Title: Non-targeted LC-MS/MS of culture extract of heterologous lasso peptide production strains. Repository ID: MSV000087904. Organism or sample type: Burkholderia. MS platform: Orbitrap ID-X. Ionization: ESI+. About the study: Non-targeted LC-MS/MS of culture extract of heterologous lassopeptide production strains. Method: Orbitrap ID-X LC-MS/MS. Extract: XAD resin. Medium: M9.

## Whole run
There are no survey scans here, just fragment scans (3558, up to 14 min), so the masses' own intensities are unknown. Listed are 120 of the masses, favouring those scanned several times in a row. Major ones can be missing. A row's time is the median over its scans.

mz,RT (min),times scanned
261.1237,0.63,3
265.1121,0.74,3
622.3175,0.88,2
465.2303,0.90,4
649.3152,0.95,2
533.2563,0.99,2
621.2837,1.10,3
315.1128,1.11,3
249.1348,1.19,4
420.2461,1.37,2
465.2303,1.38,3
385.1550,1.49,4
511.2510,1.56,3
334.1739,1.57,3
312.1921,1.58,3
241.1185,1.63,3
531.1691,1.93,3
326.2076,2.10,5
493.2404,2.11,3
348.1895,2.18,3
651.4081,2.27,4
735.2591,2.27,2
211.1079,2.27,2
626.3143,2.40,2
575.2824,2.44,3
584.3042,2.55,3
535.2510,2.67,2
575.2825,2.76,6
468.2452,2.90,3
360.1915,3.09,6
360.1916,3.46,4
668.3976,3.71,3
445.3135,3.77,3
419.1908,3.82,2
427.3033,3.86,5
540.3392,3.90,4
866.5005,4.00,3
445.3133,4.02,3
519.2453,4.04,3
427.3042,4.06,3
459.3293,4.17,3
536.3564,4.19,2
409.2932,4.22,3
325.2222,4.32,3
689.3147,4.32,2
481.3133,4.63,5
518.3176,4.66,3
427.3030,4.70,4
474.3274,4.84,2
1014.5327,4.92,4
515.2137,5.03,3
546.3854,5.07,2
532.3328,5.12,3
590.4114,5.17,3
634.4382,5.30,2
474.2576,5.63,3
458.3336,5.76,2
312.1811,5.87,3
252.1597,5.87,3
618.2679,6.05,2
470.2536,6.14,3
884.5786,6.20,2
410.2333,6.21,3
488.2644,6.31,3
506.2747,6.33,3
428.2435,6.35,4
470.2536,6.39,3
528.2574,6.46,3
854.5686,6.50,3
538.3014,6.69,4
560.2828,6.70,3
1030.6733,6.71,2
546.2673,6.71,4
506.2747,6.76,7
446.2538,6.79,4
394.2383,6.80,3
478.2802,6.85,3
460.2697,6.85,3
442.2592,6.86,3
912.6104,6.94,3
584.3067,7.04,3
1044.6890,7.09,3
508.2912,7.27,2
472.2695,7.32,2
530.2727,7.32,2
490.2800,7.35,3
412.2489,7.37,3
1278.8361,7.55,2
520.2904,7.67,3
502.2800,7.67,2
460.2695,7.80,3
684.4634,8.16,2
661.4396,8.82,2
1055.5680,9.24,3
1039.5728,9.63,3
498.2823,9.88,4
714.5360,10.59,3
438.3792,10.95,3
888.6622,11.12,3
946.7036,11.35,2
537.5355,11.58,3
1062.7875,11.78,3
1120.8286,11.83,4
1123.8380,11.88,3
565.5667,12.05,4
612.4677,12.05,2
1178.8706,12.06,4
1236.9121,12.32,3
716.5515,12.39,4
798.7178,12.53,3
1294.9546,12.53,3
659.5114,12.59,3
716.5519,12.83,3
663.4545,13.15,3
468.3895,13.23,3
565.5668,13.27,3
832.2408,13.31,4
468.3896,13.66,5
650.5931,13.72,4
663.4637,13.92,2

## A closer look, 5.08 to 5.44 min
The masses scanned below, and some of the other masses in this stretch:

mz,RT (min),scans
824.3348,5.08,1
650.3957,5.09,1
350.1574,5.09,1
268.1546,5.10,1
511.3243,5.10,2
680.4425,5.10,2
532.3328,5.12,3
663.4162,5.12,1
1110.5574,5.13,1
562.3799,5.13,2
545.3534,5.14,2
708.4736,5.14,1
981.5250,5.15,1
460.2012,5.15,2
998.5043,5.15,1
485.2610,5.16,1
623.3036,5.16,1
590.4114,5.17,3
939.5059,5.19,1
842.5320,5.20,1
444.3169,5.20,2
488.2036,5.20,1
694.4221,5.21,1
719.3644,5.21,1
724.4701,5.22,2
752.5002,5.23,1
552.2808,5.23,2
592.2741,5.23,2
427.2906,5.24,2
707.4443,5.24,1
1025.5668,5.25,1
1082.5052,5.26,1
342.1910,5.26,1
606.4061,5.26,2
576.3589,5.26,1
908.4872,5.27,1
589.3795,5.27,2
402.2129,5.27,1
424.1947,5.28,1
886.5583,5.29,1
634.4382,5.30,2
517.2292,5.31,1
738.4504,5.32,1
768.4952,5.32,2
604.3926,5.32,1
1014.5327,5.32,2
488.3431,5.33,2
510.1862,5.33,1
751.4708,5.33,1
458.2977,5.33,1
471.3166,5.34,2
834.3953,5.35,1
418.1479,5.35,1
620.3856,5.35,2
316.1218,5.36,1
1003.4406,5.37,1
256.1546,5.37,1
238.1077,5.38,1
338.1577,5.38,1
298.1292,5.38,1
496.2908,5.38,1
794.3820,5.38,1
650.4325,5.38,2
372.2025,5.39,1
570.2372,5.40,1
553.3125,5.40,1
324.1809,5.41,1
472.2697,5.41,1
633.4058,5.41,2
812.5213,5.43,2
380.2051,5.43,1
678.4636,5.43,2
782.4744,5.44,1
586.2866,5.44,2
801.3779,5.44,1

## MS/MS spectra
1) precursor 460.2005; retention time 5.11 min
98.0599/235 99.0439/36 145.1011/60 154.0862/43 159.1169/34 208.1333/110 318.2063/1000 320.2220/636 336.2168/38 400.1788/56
Ranked ion formulas (unconfirmed): C21H34NO8S+ 0.84. Assuming C21H34NO8S+: peaks explained: 400.1788 C19H30NO6S+, 320.2220 C19H30NO3+, 318.2063 C19H28NO3+, 208.1333 C12H18NO2+, 154.0862 C8H12NO2+, 145.1011 C11H13+. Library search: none.

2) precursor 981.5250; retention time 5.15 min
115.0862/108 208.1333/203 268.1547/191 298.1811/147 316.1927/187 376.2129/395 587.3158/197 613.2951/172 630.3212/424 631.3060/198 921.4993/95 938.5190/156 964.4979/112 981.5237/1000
Mass differences fit NH3 to 964.4979, HNCO to 938.5190. Low-mass fragments fit 115.0862 C5H11N2O+. Formula: undetermined. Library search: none.

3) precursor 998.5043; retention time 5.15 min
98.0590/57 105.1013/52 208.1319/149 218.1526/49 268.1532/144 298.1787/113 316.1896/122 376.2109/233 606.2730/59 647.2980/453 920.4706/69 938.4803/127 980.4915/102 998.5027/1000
Mass differences fit H2O to 980.4915, C2H4O2 to 938.4803. Formula: undetermined. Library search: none.

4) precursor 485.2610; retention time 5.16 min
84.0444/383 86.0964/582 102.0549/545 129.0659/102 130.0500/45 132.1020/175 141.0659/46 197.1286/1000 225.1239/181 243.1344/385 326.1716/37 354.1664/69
C22H37N4O8+; most likely C22H36N4O8 as [M+H]+. No structure assigned. Confidence 0.91. Class: Polypeptides.
Assigned peaks: 84.0444: C4H6NO+; 86.0964: C5H12N+; 102.0549: C4H8NO2+; 129.0659: C5H9N2O2+; 130.0500: C5H8NO3+; 132.1020: C6H14NO2+; 141.0659: C6H9N2O2+; 197.1286: C10H17N2O2+; 225.1239: C11H17N2O3+; 243.1344: C11H19N2O4+; 354.1664: C16H24N3O6+

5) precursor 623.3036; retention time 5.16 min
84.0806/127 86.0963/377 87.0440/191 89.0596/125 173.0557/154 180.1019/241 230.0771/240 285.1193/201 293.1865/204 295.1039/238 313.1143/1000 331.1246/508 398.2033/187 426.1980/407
Low-mass fragments fit 173.0557 C6H9N2O4+, 89.0596 C4H9O2+, 87.0440 C4H7O2+, 86.0963 C5H12N+, 84.0806 C5H10N+. Formula: undetermined. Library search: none.

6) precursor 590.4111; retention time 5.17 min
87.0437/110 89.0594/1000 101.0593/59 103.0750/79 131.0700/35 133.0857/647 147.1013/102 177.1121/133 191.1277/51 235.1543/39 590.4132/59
C27H60NO12+; most likely C27H56O12 as [M+NH4]+. No structure assigned. Confidence 0.94. Class: Organooxygen compounds.
Assigned peaks: 87.0437: C4H7O2+; 89.0594: C4H9O2+; 101.0593: C5H9O2+; 103.0750: C5H11O2+; 147.1013: C7H15O3+; 177.1121: C8H17O4+; 191.1277: C9H19O4+; 590.4132: C27H60NO12+ precursor

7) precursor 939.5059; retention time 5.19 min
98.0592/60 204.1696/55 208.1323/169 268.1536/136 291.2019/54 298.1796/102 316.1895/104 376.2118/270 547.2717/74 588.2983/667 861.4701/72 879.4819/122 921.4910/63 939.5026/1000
Mass differences fit C2H4O2 to 879.4819. Formula: undetermined. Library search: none.

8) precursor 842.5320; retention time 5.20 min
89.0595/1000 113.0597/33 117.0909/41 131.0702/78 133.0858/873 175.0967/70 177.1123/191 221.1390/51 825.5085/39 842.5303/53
Ion formula probably C37H80NO19+. Confidence 0.54.
Assigned peaks: 89.0595: C4H9O2+; 117.0909: C6H13O2+; 131.0702: C6H11O3+; 175.0967: C8H15O4+; 177.1123: C8H17O4+; 221.1390: C10H21O5+; 842.5303: C37H80NO19+ precursor

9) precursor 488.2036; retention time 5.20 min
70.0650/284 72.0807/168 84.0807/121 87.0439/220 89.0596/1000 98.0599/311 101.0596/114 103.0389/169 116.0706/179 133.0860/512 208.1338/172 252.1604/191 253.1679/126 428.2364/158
Low-mass fragments fit 116.0706 C5H10NO2+, 103.0389 C4H7O3+, 101.0596 C5H9O2+, 98.0599 C5H8NO+, 89.0596 C4H9O2+, 87.0439 C4H7O2+, 84.0807 C5H10N+, 72.0807 C4H10N+, 70.0650 C4H8N+. Formula: undetermined. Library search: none.

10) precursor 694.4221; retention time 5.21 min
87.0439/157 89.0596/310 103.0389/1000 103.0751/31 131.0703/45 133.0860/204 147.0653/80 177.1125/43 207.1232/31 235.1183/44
C30H64NO16+; most likely C30H60O16 as [M+NH4]+. No structure assigned. Confidence 0.96. Class: Carboxylic acids and derivatives.
Chance of each structure for C30H60O16 [M+NH4]+: CCOC(=O)COCCOCCOCCOCCOCCOCCOCCOCCOCCOCCOCCOCCOCCO (in silico): 11%; COCCOCCOCCOCCOCCOCCOCCOCCOCCOCCOCCOCCOCCOCC(=O)OC: 4%; something else: 85%
Assigned peaks: 87.0439: C4H7O2+; 89.0596: C4H9O2+; 103.0389: C4H7O3+; 131.0703: C6H11O3+; 147.0653: C6H11O4+; 177.1125: C8H17O4+; 235.1183: C10H19O6+

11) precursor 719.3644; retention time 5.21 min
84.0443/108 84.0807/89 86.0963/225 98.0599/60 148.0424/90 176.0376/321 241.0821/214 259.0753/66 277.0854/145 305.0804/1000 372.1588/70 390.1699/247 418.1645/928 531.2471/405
Low-mass fragments fit 98.0599 C5H8NO+, 86.0963 C5H12N+, 84.0807 C5H10N+, 84.0443 C4H6NO+. Formula: undetermined. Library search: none.

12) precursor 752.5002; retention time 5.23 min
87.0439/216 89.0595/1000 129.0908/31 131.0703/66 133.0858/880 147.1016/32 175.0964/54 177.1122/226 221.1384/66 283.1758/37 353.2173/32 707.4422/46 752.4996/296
C34H74NO16+; most likely C34H70O16 as [M+NH4]+. No structure assigned. Confidence 0.81. Class: Organooxygen compounds.
Assigned peaks: 87.0439: C4H7O2+; 89.0595: C4H9O2+; 131.0703: C6H11O3+; 175.0964: C8H15O4+; 177.1122: C8H17O4+; 221.1384: C10H21O5+; 707.4422: C32H67O16+ (loss of C2H7N); 752.4996: C34H74NO16+ precursor

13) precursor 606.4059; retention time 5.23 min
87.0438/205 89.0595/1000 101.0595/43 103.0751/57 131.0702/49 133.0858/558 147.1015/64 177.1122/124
C27H60NO13+; most likely C27H56O13 as [M+NH4]+. No structure assigned. Confidence 0.99. Class: Organooxygen compounds.
Assigned peaks: 87.0438: C4H7O2+; 89.0595: C4H9O2+; 101.0595: C5H9O2+; 103.0751: C5H11O2+; 131.0702: C6H11O3+; 147.1015: C7H15O3+; 177.1122: C8H17O4+

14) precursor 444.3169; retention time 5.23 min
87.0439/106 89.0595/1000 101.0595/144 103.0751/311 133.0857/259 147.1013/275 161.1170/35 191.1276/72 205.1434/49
C20H46NO9+; most likely C20H42O9 as [M+NH4]+. No structure assigned. Confidence 0.93. Class: Organooxygen compounds.
Assigned peaks: 87.0439: C4H7O2+; 89.0595: C4H9O2+; 101.0595: C5H9O2+; 103.0751: C5H11O2+; 147.1013: C7H15O3+; 191.1276: C9H19O4+; 205.1434: C10H21O4+

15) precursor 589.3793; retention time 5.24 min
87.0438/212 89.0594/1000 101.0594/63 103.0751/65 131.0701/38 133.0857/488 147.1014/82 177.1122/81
Comes out with scan 13, and the two masses fit one molecule, C27H56O13, as [M+NH4]+ there and [M+H]+ here. The ion is then C27H57O13+.
Assigned peaks: 87.0438: C4H7O2+; 89.0594: C4H9O2+; 101.0594: C5H9O2+; 103.0751: C5H11O2+; 147.1014: C7H15O3+; 177.1122: C8H17O4+

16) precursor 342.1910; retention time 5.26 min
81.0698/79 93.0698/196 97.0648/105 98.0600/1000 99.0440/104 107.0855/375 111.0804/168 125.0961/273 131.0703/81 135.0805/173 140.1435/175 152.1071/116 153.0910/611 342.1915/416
Composition C17H28NO6+; not identified further. Confidence 0.96.
Assigned peaks: 81.0698: C6H9+; 93.0698: C7H9+; 97.0648: C6H9O+; 98.0600: C5H8NO+; 99.0440: C5H7O2+; 107.0855: C8H11+; 111.0804: C7H11O+; 125.0961: C8H13O+; 131.0703: C6H11O3+; 135.0805: C9H11O+; 140.1435: C9H18N+; 152.1071: C9H14NO+; 153.0910: C9H13O2+; 342.1915: C17H28NO6+ precursor

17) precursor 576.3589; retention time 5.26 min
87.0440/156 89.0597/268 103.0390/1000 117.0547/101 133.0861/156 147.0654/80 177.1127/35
C25H54NO13+; most likely C25H50O13 as [M+NH4]+. No structure assigned. Confidence 0.99.
Assigned peaks: 87.0440: C4H7O2+; 89.0597: C4H9O2+; 103.0390: C4H7O3+; 117.0547: C5H9O3+; 147.0654: C6H11O4+

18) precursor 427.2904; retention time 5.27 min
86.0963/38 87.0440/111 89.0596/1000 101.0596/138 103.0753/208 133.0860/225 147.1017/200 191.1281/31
Elutes with scan 14, and together they fit one molecule, C20H42O9, as [M+NH4]+ there and [M+H]+ here. That would make the ion C20H43O9+.
Assigned peaks: 87.0440: C4H7O2+; 89.0596: C4H9O2+; 101.0596: C5H9O2+; 103.0753: C5H11O2+; 147.1017: C7H15O3+

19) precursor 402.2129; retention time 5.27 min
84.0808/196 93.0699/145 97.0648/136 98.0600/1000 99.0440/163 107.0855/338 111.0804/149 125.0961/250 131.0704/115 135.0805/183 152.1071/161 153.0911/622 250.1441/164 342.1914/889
Composition C19H32NO8+; not identified further. Confidence 0.97.
Assigned peaks: 84.0808: C5H10N+; 93.0699: C7H9+; 97.0648: C6H9O+; 98.0600: C5H8NO+; 99.0440: C5H7O2+; 107.0855: C8H11+; 111.0804: C7H11O+; 125.0961: C8H13O+; 131.0704: C6H11O3+; 135.0805: C9H11O+; 152.1071: C9H14NO+; 153.0911: C9H13O2+; 250.1441: C14H20NO3+; 342.1914: C17H28NO6+ (loss of C2H4O2)

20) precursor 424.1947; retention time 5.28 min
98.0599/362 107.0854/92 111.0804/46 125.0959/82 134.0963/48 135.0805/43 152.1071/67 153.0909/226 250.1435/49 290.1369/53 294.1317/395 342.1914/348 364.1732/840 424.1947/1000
Composition C19H31NNaO8+; not identified further. This ion alone may not settle the call. Confidence 0.95.
Assigned peaks: 98.0599: C5H8NO+; 107.0854: C8H11+; 111.0804: C7H11O+; 125.0959: C8H13O+; 134.0963: C9H12N+; 135.0805: C9H11O+; 152.1071: C9H14NO+; 153.0909: C9H13O2+; 250.1435: C14H20NO3+; 290.1369: C14H21NNaO4+; 294.1317: C13H21NNaO5+; 342.1914: C17H28NO6+ (loss of C2H3NaO2); 364.1732: C17H27NNaO6+ (loss of C2H4O2); 424.1947: C19H31NNaO8+ precursor

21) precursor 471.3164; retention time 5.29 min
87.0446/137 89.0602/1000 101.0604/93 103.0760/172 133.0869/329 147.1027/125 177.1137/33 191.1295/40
Composition C22H47O10+; not identified further. Confidence 0.95. Class: Organooxygen compounds.
Assigned peaks: 87.0446: C4H7O2+; 89.0602: C4H9O2+; 101.0604: C5H9O2+; 103.0760: C5H11O2+

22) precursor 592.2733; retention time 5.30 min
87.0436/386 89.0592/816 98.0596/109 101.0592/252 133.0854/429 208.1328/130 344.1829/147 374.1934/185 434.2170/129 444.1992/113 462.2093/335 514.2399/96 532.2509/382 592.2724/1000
C28H43NNaO11+; most likely C28H43NO11 as [M+Na]+. No structure assigned. This scan alone may not settle the call. Confidence 0.93.
Assigned peaks: 87.0436: C4H7O2+; 89.0592: C4H9O2+; 98.0596: C5H8NO+; 101.0592: C5H9O2+; 208.1328: C12H18NO2+; 344.1829: C18H27NNaO4+; 374.1934: C19H29NNaO5+; 434.2170: C23H32NO7+; 444.1992: C22H31NNaO7+; 462.2093: C22H33NNaO8+; 514.2399: C26H37NNaO8+ (loss of C2H6O3); 532.2509: C26H39NNaO9+ (loss of C2H4O2); 592.2724: C28H43NNaO11+ precursor

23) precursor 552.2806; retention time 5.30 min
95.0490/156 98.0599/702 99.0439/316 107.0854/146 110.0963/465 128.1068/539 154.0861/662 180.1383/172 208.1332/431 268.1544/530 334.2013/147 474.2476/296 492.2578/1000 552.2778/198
Composition C28H42NO10+; not identified further. Confidence 0.98.
Assigned peaks: 95.0490: C6H7O+; 98.0599: C5H8NO+; 99.0439: C5H7O2+; 107.0854: C8H11+; 110.0963: C7H12N+; 128.1068: C7H14NO+; 154.0861: C8H12NO2+; 180.1383: C11H18NO+; 208.1332: C12H18NO2+; 268.1544: C14H22NO4+; 334.2013: C19H28NO4+; 474.2476: C26H36NO7+ (loss of C2H6O3); 492.2578: C26H38NO8+ (loss of C2H4O2); 552.2778: C28H42NO10+ precursor

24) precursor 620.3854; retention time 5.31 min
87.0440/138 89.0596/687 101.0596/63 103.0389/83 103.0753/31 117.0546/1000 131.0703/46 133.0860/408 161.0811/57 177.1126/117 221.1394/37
C27H58NO14+; most likely C27H54O14 as [M+NH4]+. No structure assigned. Confidence 0.96. Class: Carboxylic acids and derivatives.
Chance of each structure for C27H54O14 [M+NH4]+: CCOCCOCCOCCOCCOCCOCCOCCOCCOCCOCCOCCOCC(=O)OC: 42%; something else: 58%
Assigned peaks: 87.0440: C4H7O2+; 89.0596: C4H9O2+; 101.0596: C5H9O2+; 103.0389: C4H7O3+; 117.0546: C5H9O3+; 131.0703: C6H11O3+; 161.0811: C7H13O4+; 177.1126: C8H17O4+

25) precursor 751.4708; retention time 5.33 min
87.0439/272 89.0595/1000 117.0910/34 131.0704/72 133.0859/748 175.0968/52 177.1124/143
Low-mass fragments fit 131.0704 C6H11O3+, 89.0595 C4H9O2+, 87.0439 C4H7O2+. Ranked ion formulas (unconfirmed): C35H67N4O13+ 0.10. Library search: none.

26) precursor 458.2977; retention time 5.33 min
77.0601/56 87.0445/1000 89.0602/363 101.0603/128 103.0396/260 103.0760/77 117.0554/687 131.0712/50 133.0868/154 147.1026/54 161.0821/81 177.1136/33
C20H44NO10+; most likely C20H40O10 as [M+NH4]+. No structure assigned. Confidence 0.99. Class: Carboxylic acids and derivatives.
Chance of each structure for C20H40O10 [M+NH4]+: CCOC(=O)CCOCCOCCOCCOCCOCCOCCOCCOC: 8%; CCOCCOCCOCCOCCOCCOCCOCCOCCC(=O)OC: 8%; something else: 84%
Assigned peaks: 77.0601: C3H9O2+; 87.0445: C4H7O2+; 89.0602: C4H9O2+; 101.0603: C5H9O2+; 103.0396: C4H7O3+; 103.0760: C5H11O2+; 117.0554: C5H9O3+

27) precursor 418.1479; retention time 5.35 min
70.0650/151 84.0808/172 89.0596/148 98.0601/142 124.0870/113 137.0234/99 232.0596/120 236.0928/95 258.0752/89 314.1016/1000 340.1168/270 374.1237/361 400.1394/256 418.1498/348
Low-mass fragments fit 124.0870 C6H10N3+, 98.0601 C5H8NO+, 89.0596 C4H9O2+, 84.0808 C5H10N+, 70.0650 C4H8N+. Formula: undetermined. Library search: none.

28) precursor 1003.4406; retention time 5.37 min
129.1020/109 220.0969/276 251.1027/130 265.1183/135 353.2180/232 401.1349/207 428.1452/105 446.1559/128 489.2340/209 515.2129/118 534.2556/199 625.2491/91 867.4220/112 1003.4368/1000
Low-mass fragments fit 129.1020 C6H13N2O+. Formula: undetermined. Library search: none.

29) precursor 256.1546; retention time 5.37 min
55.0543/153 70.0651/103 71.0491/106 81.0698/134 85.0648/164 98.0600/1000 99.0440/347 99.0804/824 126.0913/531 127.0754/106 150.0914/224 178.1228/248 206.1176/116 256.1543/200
Composition C13H22NO4+; not identified further. Confidence 0.95.
Assigned peaks: 55.0543: C4H7+; 70.0651: C4H8N+; 71.0491: C4H7O+; 81.0698: C6H9+; 85.0648: C5H9O+; 98.0600: C5H8NO+; 99.0440: C5H7O2+; 99.0804: C6H11O+; 126.0913: C7H12NO+; 127.0754: C7H11O2+; 150.0914: C9H12NO+; 178.1228: C11H16NO+ (loss of C2H6O3); 206.1176: C12H16NO2+; 256.1543: C13H22NO4+ precursor

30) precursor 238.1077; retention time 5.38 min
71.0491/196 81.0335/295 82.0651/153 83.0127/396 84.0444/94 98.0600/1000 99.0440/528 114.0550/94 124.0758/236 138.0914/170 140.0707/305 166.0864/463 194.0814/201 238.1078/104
Composition C12H16NO4+; not identified further. Confidence 0.99.
Assigned peaks: 71.0491: C4H7O+; 81.0335: C5H5O+; 82.0651: C5H8N+; 83.0127: C4H3O2+; 84.0444: C4H6NO+; 98.0600: C5H8NO+; 99.0440: C5H7O2+; 114.0550: C5H8NO2+; 124.0758: C7H10NO+; 138.0914: C8H12NO+; 140.0707: C7H10NO2+ (loss of C5H6O2); 166.0864: C9H12NO2+ (loss of C3H4O2); 194.0814: C10H12NO3+ (loss of C2H4O); 238.1078: C12H16NO4+ precursor

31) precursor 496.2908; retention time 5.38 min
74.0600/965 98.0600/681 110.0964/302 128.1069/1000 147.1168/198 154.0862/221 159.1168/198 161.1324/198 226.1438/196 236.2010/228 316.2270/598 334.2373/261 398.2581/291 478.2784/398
Composition C26H42NO8+; not identified further. Confidence 0.99.
Assigned peaks: 74.0600: C3H8NO+; 98.0600: C5H8NO+; 110.0964: C7H12N+; 128.1069: C7H14NO+; 147.1168: C11H15+; 154.0862: C8H12NO2+; 159.1168: C12H15+; 161.1324: C12H17+; 226.1438: C12H20NO3+; 236.2010: C15H26NO+; 316.2270: C20H30NO2+; 334.2373: C20H32NO3+; 478.2784: C26H40NO7+ (loss of H2O)

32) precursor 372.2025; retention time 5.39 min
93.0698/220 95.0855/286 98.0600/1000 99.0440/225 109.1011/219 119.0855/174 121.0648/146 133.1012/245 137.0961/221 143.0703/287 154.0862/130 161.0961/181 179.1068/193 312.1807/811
The ion is best explained as C18H30NO7+.
Assigned peaks: 93.0698: C7H9+; 95.0855: C7H11+; 98.0600: C5H8NO+; 99.0440: C5H7O2+; 109.1011: C8H13+; 119.0855: C9H11+; 121.0648: C8H9O+; 137.0961: C9H13O+; 143.0703: C7H11O3+; 154.0862: C8H12NO2+; 161.0961: C11H13O+; 179.1068: C11H15O2+; 312.1807: C16H26NO5+ (loss of C2H4O2)

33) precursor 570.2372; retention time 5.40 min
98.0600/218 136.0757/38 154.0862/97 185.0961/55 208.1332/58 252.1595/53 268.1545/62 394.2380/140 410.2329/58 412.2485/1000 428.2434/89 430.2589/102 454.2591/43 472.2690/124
Composition C27H40NO10S+; not identified further. Confidence 1.00.
Assigned peaks: 98.0600: C5H8NO+; 154.0862: C8H12NO2+; 185.0961: C13H13O+; 208.1332: C12H18NO2+; 252.1595: C14H22NO3+; 268.1545: C14H22NO4+; 394.2380: C25H32NO3+; 410.2329: C25H32NO4+; 412.2485: C25H34NO4+; 428.2434: C25H34NO5+; 430.2589: C25H36NO5+; 472.2690: C27H38NO6+ (loss of H2O4S)

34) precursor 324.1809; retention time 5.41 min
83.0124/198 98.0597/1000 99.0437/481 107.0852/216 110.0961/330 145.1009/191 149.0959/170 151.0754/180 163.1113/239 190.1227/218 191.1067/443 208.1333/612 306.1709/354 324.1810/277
C17H26NO5+; most likely C17H25NO5 as [M+H]+. No structure assigned. Confidence 0.85.
Assigned peaks: 83.0124: C4H3O2+; 98.0597: C5H8NO+; 99.0437: C5H7O2+; 107.0852: C8H11+; 110.0961: C7H12N+; 145.1009: C11H13+; 149.0959: C10H13O+; 151.0754: C9H11O2+; 163.1113: C11H15O+; 190.1227: C12H16NO+; 191.1067: C12H15O2+; 208.1333: C12H18NO2+; 324.1810: C17H26NO5+ precursor

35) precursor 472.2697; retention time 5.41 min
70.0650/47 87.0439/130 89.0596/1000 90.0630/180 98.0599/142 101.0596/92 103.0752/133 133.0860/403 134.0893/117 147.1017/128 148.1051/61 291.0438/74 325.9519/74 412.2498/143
Ion formula probably C27H38NO6+. Confidence 0.74.
Assigned peaks: 70.0650: C4H8N+; 87.0439: C4H7O2+; 98.0599: C5H8NO+; 101.0596: C5H9O2+; 103.0752: C5H11O2+; 147.1017: C7H15O3+

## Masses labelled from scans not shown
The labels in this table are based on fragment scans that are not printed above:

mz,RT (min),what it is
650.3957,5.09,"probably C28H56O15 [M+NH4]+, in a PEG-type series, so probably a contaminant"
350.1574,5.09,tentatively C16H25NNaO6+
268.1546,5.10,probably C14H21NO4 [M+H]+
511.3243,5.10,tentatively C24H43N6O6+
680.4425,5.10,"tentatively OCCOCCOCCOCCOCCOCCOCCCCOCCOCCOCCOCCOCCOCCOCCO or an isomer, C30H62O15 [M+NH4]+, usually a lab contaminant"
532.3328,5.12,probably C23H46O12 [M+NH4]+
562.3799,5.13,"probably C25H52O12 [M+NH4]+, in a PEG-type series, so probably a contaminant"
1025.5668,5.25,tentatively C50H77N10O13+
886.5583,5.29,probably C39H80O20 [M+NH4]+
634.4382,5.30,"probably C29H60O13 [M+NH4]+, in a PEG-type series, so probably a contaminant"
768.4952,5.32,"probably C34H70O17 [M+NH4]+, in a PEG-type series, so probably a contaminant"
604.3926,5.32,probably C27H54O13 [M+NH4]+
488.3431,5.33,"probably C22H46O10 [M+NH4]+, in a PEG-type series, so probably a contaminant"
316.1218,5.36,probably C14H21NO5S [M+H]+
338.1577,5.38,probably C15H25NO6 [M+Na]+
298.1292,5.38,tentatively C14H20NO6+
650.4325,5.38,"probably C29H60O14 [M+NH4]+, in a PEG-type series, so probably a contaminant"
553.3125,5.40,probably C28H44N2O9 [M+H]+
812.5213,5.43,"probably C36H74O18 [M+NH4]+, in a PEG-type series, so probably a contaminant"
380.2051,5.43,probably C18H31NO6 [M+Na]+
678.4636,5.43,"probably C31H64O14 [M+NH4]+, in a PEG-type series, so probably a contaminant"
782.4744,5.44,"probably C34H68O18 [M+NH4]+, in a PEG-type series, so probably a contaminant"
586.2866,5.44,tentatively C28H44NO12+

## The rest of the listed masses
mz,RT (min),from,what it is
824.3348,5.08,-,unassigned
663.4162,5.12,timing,"probably [M+H]+ of the molecule that gives 680.4425 (C30H62O15), usually a lab contaminant"
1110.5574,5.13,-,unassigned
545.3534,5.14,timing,"probably [M+H]+ of the molecule that gives 562.3799 (C25H52O12), in a PEG-type series, so probably a contaminant"
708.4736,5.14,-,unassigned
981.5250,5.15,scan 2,unassigned
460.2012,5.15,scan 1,unassigned
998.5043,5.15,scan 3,unassigned
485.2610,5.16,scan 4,probably C22H36N4O8 [M+H]+
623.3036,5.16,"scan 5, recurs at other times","unassigned (perhaps background, or a peak's tail)"
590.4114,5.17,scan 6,"probably C27H56O12 [M+NH4]+, in a PEG-type series, so probably a contaminant"
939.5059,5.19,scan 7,unassigned
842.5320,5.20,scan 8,tentatively C37H80NO19+
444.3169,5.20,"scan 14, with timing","probably [M+NH4]+ of the molecule that gives 427.2906 (C20H42O9), in a PEG-type series, so probably a contaminant"
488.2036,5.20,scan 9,unassigned
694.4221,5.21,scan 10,"probably C30H60O16 [M+NH4]+, in a PEG-type series, so probably a contaminant"
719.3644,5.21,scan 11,unassigned
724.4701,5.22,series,"probably a PEG-type polymer or detergent, in a series 44.026 Da apart in neutral mass"
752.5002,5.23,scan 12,probably C34H70O16 [M+NH4]+
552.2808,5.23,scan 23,C28H42NO10+
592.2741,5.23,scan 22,probably C28H43NO11 [M+Na]+
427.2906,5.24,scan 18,"probably C20H42O9 [M+H]+, in a PEG-type series, so probably a contaminant"
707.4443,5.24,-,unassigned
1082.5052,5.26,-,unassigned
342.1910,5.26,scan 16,C17H28NO6+
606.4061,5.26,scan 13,"probably C27H56O13 [M+NH4]+, in a PEG-type series, so probably a contaminant"
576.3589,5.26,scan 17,probably C25H50O13 [M+NH4]+
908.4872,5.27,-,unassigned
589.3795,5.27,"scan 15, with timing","probably [M+H]+ of the molecule that gives 606.4061 (C27H56O13), in a PEG-type series, so probably a contaminant"
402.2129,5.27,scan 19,C19H32NO8+
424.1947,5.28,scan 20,probably C19H31NNaO8+
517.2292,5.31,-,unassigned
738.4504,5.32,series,"probably a PEG-type polymer or detergent, in a series 44.026 Da apart in neutral mass"
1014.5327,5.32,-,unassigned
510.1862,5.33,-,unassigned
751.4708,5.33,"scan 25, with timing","probably [M+H]+ of the molecule that gives 768.4952 (C34H70O17), in a PEG-type series, so probably a contaminant"
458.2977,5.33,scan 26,probably C20H40O10 [M+NH4]+
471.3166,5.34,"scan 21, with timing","probably [M+H]+ of the molecule that gives 488.3431 (C22H46O10), in a PEG-type series, so probably a contaminant"
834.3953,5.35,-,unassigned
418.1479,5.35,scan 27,unassigned
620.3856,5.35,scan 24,probably C27H54O14 [M+NH4]+
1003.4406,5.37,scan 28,unassigned
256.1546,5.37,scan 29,C13H22NO4+
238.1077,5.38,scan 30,C12H16NO4+
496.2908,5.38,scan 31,C26H42NO8+
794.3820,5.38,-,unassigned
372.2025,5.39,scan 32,C18H30NO7+
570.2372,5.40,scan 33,C27H40NO10S+
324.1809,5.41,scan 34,probably C17H25NO5 [M+H]+
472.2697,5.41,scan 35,tentatively C27H38NO6+
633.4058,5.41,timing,"probably [M+H]+ of the molecule that gives 650.4325 (C29H60O14), in a PEG-type series, so probably a contaminant"
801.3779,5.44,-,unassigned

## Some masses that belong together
- At 5.10 min, 2 masses probably come from one molecule, tentatively OCCOCCOCCOCCOCCOCCOCCCCOCCOCCOCCOCCOCCOCCOCCO or an isomer (C30H62O15), usually a lab contaminant: 680.4425 [M+NH4]+ and 663.4162 [M+H]+.
- At 5.13 min, 2 masses probably come from one molecule, C25H52O12, in a PEG-type series, so probably a contaminant: 562.3799 [M+NH4]+ and 545.3534 [M+H]+.
- At 5.24 min, 2 masses probably come from one molecule, C20H42O9, in a PEG-type series, so probably a contaminant: 427.2906 [M+H]+ and 444.3169 [M+NH4]+.
- At 5.26 min, 2 masses probably come from one molecule, C27H56O13, in a PEG-type series, so probably a contaminant: 606.4061 [M+NH4]+ and 589.3795 [M+H]+.
- At 5.32 min, 2 masses probably come from one molecule, C34H70O17, in a PEG-type series, so probably a contaminant: 768.4952 [M+NH4]+ and 751.4708 [M+H]+.
- At 5.33 min, 2 masses probably come from one molecule, C22H46O10, in a PEG-type series, so probably a contaminant: 488.3431 [M+NH4]+ and 471.3166 [M+H]+.
- At 5.38 min, 2 masses probably come from one molecule, C29H60O14, in a PEG-type series, so probably a contaminant: 650.4325 [M+NH4]+ and 633.4058 [M+H]+.